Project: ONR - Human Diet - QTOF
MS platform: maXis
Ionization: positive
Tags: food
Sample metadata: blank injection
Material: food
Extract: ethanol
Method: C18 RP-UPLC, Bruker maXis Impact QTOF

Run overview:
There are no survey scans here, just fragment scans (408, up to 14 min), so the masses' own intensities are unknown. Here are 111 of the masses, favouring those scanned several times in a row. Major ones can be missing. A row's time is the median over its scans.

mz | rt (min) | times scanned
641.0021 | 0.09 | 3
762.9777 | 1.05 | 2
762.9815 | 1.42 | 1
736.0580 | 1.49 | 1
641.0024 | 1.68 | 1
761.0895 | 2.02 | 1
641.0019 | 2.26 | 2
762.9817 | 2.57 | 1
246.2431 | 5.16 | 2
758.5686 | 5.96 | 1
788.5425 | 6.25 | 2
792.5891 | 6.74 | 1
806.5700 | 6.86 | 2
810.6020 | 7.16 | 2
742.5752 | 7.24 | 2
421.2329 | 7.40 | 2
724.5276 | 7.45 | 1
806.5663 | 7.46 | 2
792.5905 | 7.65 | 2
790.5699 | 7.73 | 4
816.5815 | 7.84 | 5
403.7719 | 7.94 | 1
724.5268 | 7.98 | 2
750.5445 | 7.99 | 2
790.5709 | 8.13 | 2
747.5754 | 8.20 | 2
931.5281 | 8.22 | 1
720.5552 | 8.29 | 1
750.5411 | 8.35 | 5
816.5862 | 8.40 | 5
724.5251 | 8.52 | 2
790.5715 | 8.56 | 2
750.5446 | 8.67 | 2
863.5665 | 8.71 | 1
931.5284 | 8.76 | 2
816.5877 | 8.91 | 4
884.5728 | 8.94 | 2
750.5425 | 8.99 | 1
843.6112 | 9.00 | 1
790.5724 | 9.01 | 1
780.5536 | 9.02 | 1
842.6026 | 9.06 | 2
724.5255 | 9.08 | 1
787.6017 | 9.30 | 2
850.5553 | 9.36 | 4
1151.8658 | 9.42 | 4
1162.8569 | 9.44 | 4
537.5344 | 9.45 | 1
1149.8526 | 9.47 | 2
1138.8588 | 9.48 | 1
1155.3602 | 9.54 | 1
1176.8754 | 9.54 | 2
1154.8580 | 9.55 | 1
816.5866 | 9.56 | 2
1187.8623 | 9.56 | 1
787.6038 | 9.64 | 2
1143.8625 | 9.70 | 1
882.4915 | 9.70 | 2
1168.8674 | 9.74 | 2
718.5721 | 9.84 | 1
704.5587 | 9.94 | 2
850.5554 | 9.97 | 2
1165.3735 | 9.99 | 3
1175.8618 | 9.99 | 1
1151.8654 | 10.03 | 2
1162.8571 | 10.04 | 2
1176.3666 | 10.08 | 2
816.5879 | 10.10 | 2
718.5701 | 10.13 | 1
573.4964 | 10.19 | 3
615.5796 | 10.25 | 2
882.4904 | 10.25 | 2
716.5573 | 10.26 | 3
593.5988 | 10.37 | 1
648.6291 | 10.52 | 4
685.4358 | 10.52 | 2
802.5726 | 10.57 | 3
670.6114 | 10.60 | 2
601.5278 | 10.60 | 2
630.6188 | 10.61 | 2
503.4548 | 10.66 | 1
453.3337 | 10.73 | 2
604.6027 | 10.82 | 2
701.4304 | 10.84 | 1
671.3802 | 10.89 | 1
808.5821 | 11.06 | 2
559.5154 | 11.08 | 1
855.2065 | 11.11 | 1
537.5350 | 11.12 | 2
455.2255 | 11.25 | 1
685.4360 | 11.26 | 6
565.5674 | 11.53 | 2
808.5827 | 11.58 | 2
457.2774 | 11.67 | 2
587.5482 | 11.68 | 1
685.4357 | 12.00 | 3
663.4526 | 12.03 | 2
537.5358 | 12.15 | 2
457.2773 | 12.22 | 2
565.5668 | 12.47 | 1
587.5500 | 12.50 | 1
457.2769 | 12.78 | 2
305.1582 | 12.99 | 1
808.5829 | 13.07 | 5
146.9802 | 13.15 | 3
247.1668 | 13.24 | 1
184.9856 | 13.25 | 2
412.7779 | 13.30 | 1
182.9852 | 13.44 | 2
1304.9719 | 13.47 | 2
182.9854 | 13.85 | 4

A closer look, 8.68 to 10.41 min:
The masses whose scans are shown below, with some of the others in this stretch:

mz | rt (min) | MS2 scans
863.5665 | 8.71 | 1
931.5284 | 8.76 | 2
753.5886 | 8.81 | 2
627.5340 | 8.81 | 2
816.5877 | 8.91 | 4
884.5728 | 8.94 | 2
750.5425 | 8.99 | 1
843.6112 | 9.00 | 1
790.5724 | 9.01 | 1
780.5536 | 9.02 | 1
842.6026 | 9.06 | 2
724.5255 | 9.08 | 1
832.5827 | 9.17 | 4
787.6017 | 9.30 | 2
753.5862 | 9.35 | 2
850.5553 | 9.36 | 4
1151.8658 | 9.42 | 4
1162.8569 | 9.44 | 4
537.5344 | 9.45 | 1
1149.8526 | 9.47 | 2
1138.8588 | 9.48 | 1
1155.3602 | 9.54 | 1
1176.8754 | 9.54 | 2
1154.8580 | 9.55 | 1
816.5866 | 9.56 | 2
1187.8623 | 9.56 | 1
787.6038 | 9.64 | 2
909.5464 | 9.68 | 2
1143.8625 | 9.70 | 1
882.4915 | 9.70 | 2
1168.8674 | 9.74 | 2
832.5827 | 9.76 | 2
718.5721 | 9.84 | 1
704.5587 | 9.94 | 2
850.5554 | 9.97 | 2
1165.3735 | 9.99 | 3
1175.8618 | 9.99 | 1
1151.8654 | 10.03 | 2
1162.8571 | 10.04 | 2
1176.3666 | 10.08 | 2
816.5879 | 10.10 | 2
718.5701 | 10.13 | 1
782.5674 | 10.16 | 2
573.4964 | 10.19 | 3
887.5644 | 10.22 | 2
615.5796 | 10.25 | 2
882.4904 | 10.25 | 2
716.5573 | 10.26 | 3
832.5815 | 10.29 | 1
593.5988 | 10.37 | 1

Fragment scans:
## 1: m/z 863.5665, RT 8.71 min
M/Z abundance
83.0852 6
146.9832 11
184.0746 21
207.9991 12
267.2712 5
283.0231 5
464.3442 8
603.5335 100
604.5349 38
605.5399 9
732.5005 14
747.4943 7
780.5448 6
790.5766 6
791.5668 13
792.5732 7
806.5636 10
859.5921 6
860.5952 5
C45H84O13P+; most likely C45H83O13P as [M+H]+. No structure assigned. Confidence 0.73.
Peaks: 83.0852: C6H11+; 603.5335: C39H71O4+; 747.4943: C43H72O8P+

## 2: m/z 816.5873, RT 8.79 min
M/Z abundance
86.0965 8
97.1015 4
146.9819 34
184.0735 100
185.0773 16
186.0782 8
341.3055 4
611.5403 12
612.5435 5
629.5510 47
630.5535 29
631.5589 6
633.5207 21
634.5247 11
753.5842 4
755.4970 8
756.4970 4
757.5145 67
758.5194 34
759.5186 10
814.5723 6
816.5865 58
Best ion formula, uncertain: C46H84NNaO7P+. This scan alone may not settle the call. Confidence 0.80.
Peaks: 86.0965: C5H12N+; 146.9819: C2H5NaO4P+; 629.5510: C41H73O4+ loss of C5H11NNaO3P; 757.5145: C43H75NaO7P+ loss of C3H9N; 758.5194: C43H76NaO7P+•; 816.5865: C46H84NNaO7P+ (precursor)

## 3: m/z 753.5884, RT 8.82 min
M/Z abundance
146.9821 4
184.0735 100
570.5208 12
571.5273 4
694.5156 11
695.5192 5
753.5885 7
Best ion formula, uncertain: C41H83N2NaO6P+. Confidence 0.81. Class: Sphingolipids.
Peaks: 570.5208: C36H69NNaO2+ loss of C5H14NO4P; 694.5156: C38H74NNaO6P+ loss of C3H9N; 753.5885: C41H83N2NaO6P+ (precursor)

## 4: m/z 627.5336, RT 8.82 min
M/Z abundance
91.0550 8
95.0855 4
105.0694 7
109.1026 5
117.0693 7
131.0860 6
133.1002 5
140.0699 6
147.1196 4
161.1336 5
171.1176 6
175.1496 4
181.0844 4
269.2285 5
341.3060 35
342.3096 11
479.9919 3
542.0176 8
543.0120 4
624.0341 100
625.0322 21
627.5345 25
No confident formula. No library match.

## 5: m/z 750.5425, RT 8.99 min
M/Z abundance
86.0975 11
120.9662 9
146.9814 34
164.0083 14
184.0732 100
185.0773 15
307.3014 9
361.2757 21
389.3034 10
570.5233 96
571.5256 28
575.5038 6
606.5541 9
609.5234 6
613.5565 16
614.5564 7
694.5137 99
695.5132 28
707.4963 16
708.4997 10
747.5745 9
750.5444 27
Composition C43H77NO7P+; not identified further. This scan alone may not settle the call.

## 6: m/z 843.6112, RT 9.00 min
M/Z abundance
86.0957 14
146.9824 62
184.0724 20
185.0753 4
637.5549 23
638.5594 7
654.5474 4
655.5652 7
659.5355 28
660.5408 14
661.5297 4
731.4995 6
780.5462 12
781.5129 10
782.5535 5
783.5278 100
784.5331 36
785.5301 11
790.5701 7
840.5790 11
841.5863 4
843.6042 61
A weak lead: PC O-40:6, C48H86NO7P, [M+Na]+. What was isolated is the M+1 isotope of that ion. Confidence 0.62.

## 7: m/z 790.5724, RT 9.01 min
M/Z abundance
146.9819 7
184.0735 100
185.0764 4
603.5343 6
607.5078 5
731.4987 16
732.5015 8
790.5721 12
Best ion formula, uncertain: C44H82NNaO7P+. Confidence 0.74. Class: Glycerophospholipids.
Peaks: 146.9819: C2H5NaO4P+; 731.4987: C41H73NaO7P+ loss of C3H9N; 790.5721: C44H82NNaO7P+ (precursor)

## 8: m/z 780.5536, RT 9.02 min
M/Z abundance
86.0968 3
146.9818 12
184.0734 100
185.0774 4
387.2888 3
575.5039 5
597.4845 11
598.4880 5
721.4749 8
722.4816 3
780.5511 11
Best ion formula, uncertain: C42H80NNaO8P+. Confidence 0.62.
Peaks: 146.9818: C2H5NaO4P+; 575.5039: C37H67O4+; 780.5511: C42H80NNaO8P+ (precursor)

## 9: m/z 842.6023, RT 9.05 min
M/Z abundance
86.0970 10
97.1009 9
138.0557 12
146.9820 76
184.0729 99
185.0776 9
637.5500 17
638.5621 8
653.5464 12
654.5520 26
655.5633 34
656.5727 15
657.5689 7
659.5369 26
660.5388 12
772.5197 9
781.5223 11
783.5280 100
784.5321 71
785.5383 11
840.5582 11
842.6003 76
Best ion formula, uncertain: C48H86NNaO7P+. Confidence 0.83. Class: Glycerophospholipids.
Peaks: 86.0970: C5H12N+; 97.1009: C7H13+; 138.0557: C7H8NO2+; 146.9820: C2H5NaO4P+; 655.5633: C41H76NaO4+ loss of C7H10NO3P; 783.5280: C45H77NaO7P+ loss of C3H9N; 842.6003: C48H86NNaO7P+ (precursor)

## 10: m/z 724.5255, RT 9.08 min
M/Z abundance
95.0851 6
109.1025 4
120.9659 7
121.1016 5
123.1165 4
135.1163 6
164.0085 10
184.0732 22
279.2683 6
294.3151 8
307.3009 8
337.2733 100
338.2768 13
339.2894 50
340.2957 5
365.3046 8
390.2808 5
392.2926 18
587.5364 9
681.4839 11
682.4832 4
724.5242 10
Best ion formula, uncertain: C41H75NO7P+. Confidence 0.86. Class: Glycerophospholipids. This scan alone may not settle the call.
Peaks: 95.0851: C7H11+; 121.1016: C9H13+; 123.1165: C9H15+; 135.1163: C10H15+; 279.2683: C19H35O+; 294.3151: C20H40N+; 307.3009: C21H39O+; 337.2733: C21H37O3+; 339.2894: C21H39O3+; 365.3046: C23H41O3+; 390.2808: C27H36NO+; 392.2926: C20H43NO4P+; 681.4839: C39H70O7P+ loss of C2H5N; 724.5242: C41H75NO7P+ (precursor)

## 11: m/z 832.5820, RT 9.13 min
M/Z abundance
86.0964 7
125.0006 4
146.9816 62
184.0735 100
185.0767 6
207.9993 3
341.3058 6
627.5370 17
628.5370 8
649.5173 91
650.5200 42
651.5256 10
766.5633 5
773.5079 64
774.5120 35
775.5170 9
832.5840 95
Best ion formula, uncertain: C46H84NNaO8P+. Confidence 0.61. Class: Glycerophospholipids.
Peaks: 86.0964: C5H12N+; 146.9816: C2H5NaO4P+; 341.3058: C21H41O3+; 627.5370: C41H71O4+; 773.5079: C43H75NaO8P+ loss of C3H9N; 832.5840: C46H84NNaO8P+ (precursor)

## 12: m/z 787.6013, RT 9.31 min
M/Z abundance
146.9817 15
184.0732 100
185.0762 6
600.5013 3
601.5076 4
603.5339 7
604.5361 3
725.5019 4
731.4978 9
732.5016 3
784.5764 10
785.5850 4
Best ion formula, uncertain: C44H85NO8P+. Confidence 0.86. Class: Glycerophospholipids. What was isolated is the M+1 isotope of that ion.

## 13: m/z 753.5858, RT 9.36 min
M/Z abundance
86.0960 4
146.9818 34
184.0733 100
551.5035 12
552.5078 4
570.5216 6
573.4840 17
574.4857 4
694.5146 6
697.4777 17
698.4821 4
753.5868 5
Best ion formula, uncertain: C41H83N2NaO6P+. Confidence 0.67.
Peaks: 86.0960: C5H12N+; 146.9818: C2H5NaO4P+; 570.5216: C36H69NNaO2+ loss of C5H14NO4P; 694.5146: C38H74NNaO6P+ loss of C3H9N; 753.5868: C41H83N2NaO6P+ (precursor)

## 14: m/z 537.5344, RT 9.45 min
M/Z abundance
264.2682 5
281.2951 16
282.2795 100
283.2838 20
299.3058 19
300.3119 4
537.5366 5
[M+H]+ of C34H68N2O2; a weak lead is N-[2-(hexadecanoylamino)ethyl]hexadecanamide, CCCCCCCCCCCCCCCC(=O)NCCNC(=O)CCCCCCCCCCCCCCC or something close to it. Confidence 0.68.
Peaks: 264.2682: C18H34N+; 281.2951: C18H37N2+; 282.2795: C18H36NO+; 299.3058: C18H39N2O+; 537.5366: C34H69N2O2+ (precursor)

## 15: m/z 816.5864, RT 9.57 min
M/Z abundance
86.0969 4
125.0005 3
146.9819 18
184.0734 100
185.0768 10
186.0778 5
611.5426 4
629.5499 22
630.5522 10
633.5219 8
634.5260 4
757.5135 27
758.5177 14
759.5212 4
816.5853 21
Best ion formula, uncertain: C46H84NNaO7P+. Confidence 0.85.
Peaks: 146.9819: C2H5NaO4P+; 757.5135: C43H75NaO7P+ loss of C3H9N; 816.5853: C46H84NNaO7P+ (precursor)

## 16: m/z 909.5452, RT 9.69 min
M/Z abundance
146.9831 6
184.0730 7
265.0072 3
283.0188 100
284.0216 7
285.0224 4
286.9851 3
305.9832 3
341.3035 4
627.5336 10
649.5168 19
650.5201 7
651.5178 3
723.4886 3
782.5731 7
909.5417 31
C47H83NaO13P+; most likely C47H83O13P as [M+Na]+. No structure assigned. Confidence 0.82.
Peaks: 283.0188: C6H13NaO9P+; 909.5417: C47H83NaO13P+ (precursor)

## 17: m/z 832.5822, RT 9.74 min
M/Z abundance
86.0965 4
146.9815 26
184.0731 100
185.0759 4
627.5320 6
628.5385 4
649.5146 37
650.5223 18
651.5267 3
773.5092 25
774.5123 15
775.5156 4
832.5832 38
Best ion formula, uncertain: C46H84NNaO8P+. Confidence 0.61.
Peaks: 86.0965: C5H12N+; 146.9815: C2H5NaO4P+; 627.5320: C39H72NaO4+; 773.5092: C43H75NaO8P+ loss of C3H9N; 832.5832: C46H84NNaO8P+ (precursor)

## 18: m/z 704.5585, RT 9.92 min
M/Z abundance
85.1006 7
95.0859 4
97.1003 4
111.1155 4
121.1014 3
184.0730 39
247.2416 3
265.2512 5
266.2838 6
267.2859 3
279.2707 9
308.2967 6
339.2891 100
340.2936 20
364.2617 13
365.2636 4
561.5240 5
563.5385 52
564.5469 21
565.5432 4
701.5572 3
Composition C39H79NO7P+; not identified further. Confidence 1.00.
Peaks: 85.1006: C6H13+; 97.1003: C7H13+; 266.2838: C18H36N+; 339.2891: C21H39O3+; 364.2617: C18H39NO4P+; 561.5240: C37H69O3+; 563.5385: C37H71O3+ loss of C2H8NO4P

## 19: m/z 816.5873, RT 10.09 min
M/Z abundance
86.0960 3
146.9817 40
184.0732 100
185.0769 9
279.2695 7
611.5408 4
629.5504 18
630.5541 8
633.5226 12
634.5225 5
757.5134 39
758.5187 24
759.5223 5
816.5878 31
Best ion formula, uncertain: C46H84NNaO7P+. Confidence 0.85. Class: Glycerophospholipids.
Peaks: 146.9817: C2H5NaO4P+; 279.2695: C19H35O+; 757.5134: C43H75NaO7P+ loss of C3H9N; 816.5878: C46H84NNaO7P+ (precursor)

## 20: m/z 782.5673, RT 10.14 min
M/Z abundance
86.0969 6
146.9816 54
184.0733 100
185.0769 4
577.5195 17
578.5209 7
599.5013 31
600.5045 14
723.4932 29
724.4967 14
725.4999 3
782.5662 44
[M+Na]+ of C42H82NO8P. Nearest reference: PC 34:1; the fit is partial.
Peaks: 86.0969: C5H12N+; 146.9816: C2H5NaO4P+; 577.5195: C37H69O4+; 723.4932: C39H73NaO8P+ loss of C3H9N; 782.5662: C42H82NNaO8P+ (precursor)

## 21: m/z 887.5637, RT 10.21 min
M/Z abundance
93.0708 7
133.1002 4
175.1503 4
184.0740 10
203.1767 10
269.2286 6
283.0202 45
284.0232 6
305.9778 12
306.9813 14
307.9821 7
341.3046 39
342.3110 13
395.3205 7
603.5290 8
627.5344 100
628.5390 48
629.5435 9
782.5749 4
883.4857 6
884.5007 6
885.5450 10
C45H85NaO13P+; most likely C45H85O13P as [M+Na]+. No structure assigned. Confidence 0.87. Class: Glycerophospholipids. This scan alone may not settle the call.
Peaks: 93.0708: C7H9+; 283.0202: C6H13NaO9P+; 341.3046: C21H41O3+

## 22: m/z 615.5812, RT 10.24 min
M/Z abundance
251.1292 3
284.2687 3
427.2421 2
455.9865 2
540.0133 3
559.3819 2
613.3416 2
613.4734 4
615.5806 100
Composition C38H76N2NaO2+; not identified further. Another ion of the same compound would help confirm this.

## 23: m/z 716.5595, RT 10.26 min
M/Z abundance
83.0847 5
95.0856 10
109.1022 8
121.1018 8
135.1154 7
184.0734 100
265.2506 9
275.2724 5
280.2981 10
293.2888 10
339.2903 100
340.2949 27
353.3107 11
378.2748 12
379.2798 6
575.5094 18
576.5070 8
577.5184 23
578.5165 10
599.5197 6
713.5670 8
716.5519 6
ether phosphatidylcholine; PC O-32:2; C40H78NO7P; [M+H]+.
Peaks: 83.0847: C6H11+; 95.0856: C7H11+; 121.1018: C9H13+; 275.2724: C20H35+; 339.2903: C21H39O3+; 577.5184: C37H69O4+ loss of C3H10NO3P; 578.5165: C36H68NO4+ loss of C4H11O3P; 716.5519: C40H79NO7P+ (precursor)

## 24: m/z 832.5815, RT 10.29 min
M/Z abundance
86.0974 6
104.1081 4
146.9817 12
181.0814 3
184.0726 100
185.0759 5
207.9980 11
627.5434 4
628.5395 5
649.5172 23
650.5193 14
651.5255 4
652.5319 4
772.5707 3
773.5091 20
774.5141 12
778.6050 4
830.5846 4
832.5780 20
Best ion formula, uncertain: C46H84NNaO8P+. Confidence 0.61.
Peaks: 86.0974: C5H12N+; 146.9817: C2H5NaO4P+; 207.9980: C3H8NNaO6P+; 628.5395: C35H76NNaO4P+; 652.5319: C42H70NO4+; 773.5091: C43H75NaO8P+ loss of C3H9N; 774.5141: C43H76NaO8P+•; 832.5780: C46H84NNaO8P+ (precursor)

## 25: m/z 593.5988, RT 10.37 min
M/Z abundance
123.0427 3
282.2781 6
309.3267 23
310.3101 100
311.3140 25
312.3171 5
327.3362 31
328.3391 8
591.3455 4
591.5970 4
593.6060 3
Likely CCCCCCCCCCCCCCCCCC(=O)NCCNC(=O)CCCCCCCCCCCCCCCCC or a close isomer (C38H76N2O2, [M+H]+). Confidence 0.75.
Peaks: 282.2781: C18H36NO+; 309.3267: C20H41N2+; 310.3101: C20H40NO+; 327.3362: C20H43N2O+

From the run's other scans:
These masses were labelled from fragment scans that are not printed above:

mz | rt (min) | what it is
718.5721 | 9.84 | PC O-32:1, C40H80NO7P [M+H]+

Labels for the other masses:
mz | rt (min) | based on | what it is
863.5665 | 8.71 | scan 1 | probably C45H83O13P [M+H]+
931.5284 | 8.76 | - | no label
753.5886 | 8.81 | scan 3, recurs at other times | tentatively C41H83N2NaO6P+ (perhaps background, or a peak's tail)
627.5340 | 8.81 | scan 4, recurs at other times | no label (perhaps background, or a peak's tail)
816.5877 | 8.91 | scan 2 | tentatively C46H84NNaO7P+
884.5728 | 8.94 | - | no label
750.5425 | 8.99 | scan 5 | probably C43H77NO7P+
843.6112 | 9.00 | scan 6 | perhaps an isotope peak of C48H86NNaO7P+
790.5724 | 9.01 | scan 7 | tentatively C44H82NNaO7P+
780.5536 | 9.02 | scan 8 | tentatively C42H80NNaO8P+
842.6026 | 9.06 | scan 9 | tentatively C48H86NNaO7P+
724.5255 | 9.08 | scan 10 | tentatively C41H75NO7P+
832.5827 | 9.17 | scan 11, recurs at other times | tentatively C46H84NNaO8P+ (perhaps background, or a peak's tail)
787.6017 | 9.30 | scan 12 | perhaps an isotope peak of C44H85NO8P+
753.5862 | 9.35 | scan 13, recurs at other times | tentatively C41H83N2NaO6P+ (perhaps background, or a peak's tail)
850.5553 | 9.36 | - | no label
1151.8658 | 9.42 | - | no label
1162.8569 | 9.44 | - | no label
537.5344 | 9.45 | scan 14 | tentatively N-[2-(hexadecanoylamino)ethyl]hexadecanamide or an isomer, C34H68N2O2 [M+H]+, usually a lab contaminant
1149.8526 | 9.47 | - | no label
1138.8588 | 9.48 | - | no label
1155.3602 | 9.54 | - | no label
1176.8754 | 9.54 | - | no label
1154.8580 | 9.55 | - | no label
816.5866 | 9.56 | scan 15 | tentatively C46H84NNaO7P+
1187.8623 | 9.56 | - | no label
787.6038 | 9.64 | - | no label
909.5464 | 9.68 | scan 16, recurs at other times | probably C47H83O13P [M+Na]+ (perhaps background, or a peak's tail)
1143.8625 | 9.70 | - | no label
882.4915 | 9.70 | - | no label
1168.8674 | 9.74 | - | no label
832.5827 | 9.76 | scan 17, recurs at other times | tentatively C46H84NNaO8P+ (perhaps background, or a peak's tail)
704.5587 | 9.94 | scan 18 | C39H79NO7P+
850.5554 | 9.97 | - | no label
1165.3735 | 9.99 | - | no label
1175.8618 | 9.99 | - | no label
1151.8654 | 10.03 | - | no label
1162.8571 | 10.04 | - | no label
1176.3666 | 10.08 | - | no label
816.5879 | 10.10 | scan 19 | tentatively C46H84NNaO7P+
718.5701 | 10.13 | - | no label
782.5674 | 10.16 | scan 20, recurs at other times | tentatively PC 34:1 or an isomer, C42H82NO8P [M+Na]+ (perhaps background, or a peak's tail)
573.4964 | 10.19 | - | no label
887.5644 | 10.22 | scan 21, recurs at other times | probably C45H85O13P [M+Na]+ (perhaps background, or a peak's tail)
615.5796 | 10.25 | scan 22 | probably C38H76N2NaO2+
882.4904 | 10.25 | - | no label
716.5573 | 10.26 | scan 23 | PC O-32:2, C40H78NO7P [M+H]+
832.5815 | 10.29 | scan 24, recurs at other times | tentatively C46H84NNaO8P+ (perhaps background, or a peak's tail)
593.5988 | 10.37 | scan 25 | likely CCCCCCCCCCCCCCCCCC(=O)NCCNC(=O)CCCCCCCCCCCCCCCCC or an isomer, C38H76N2O2 [M+H]+, usually a lab contaminant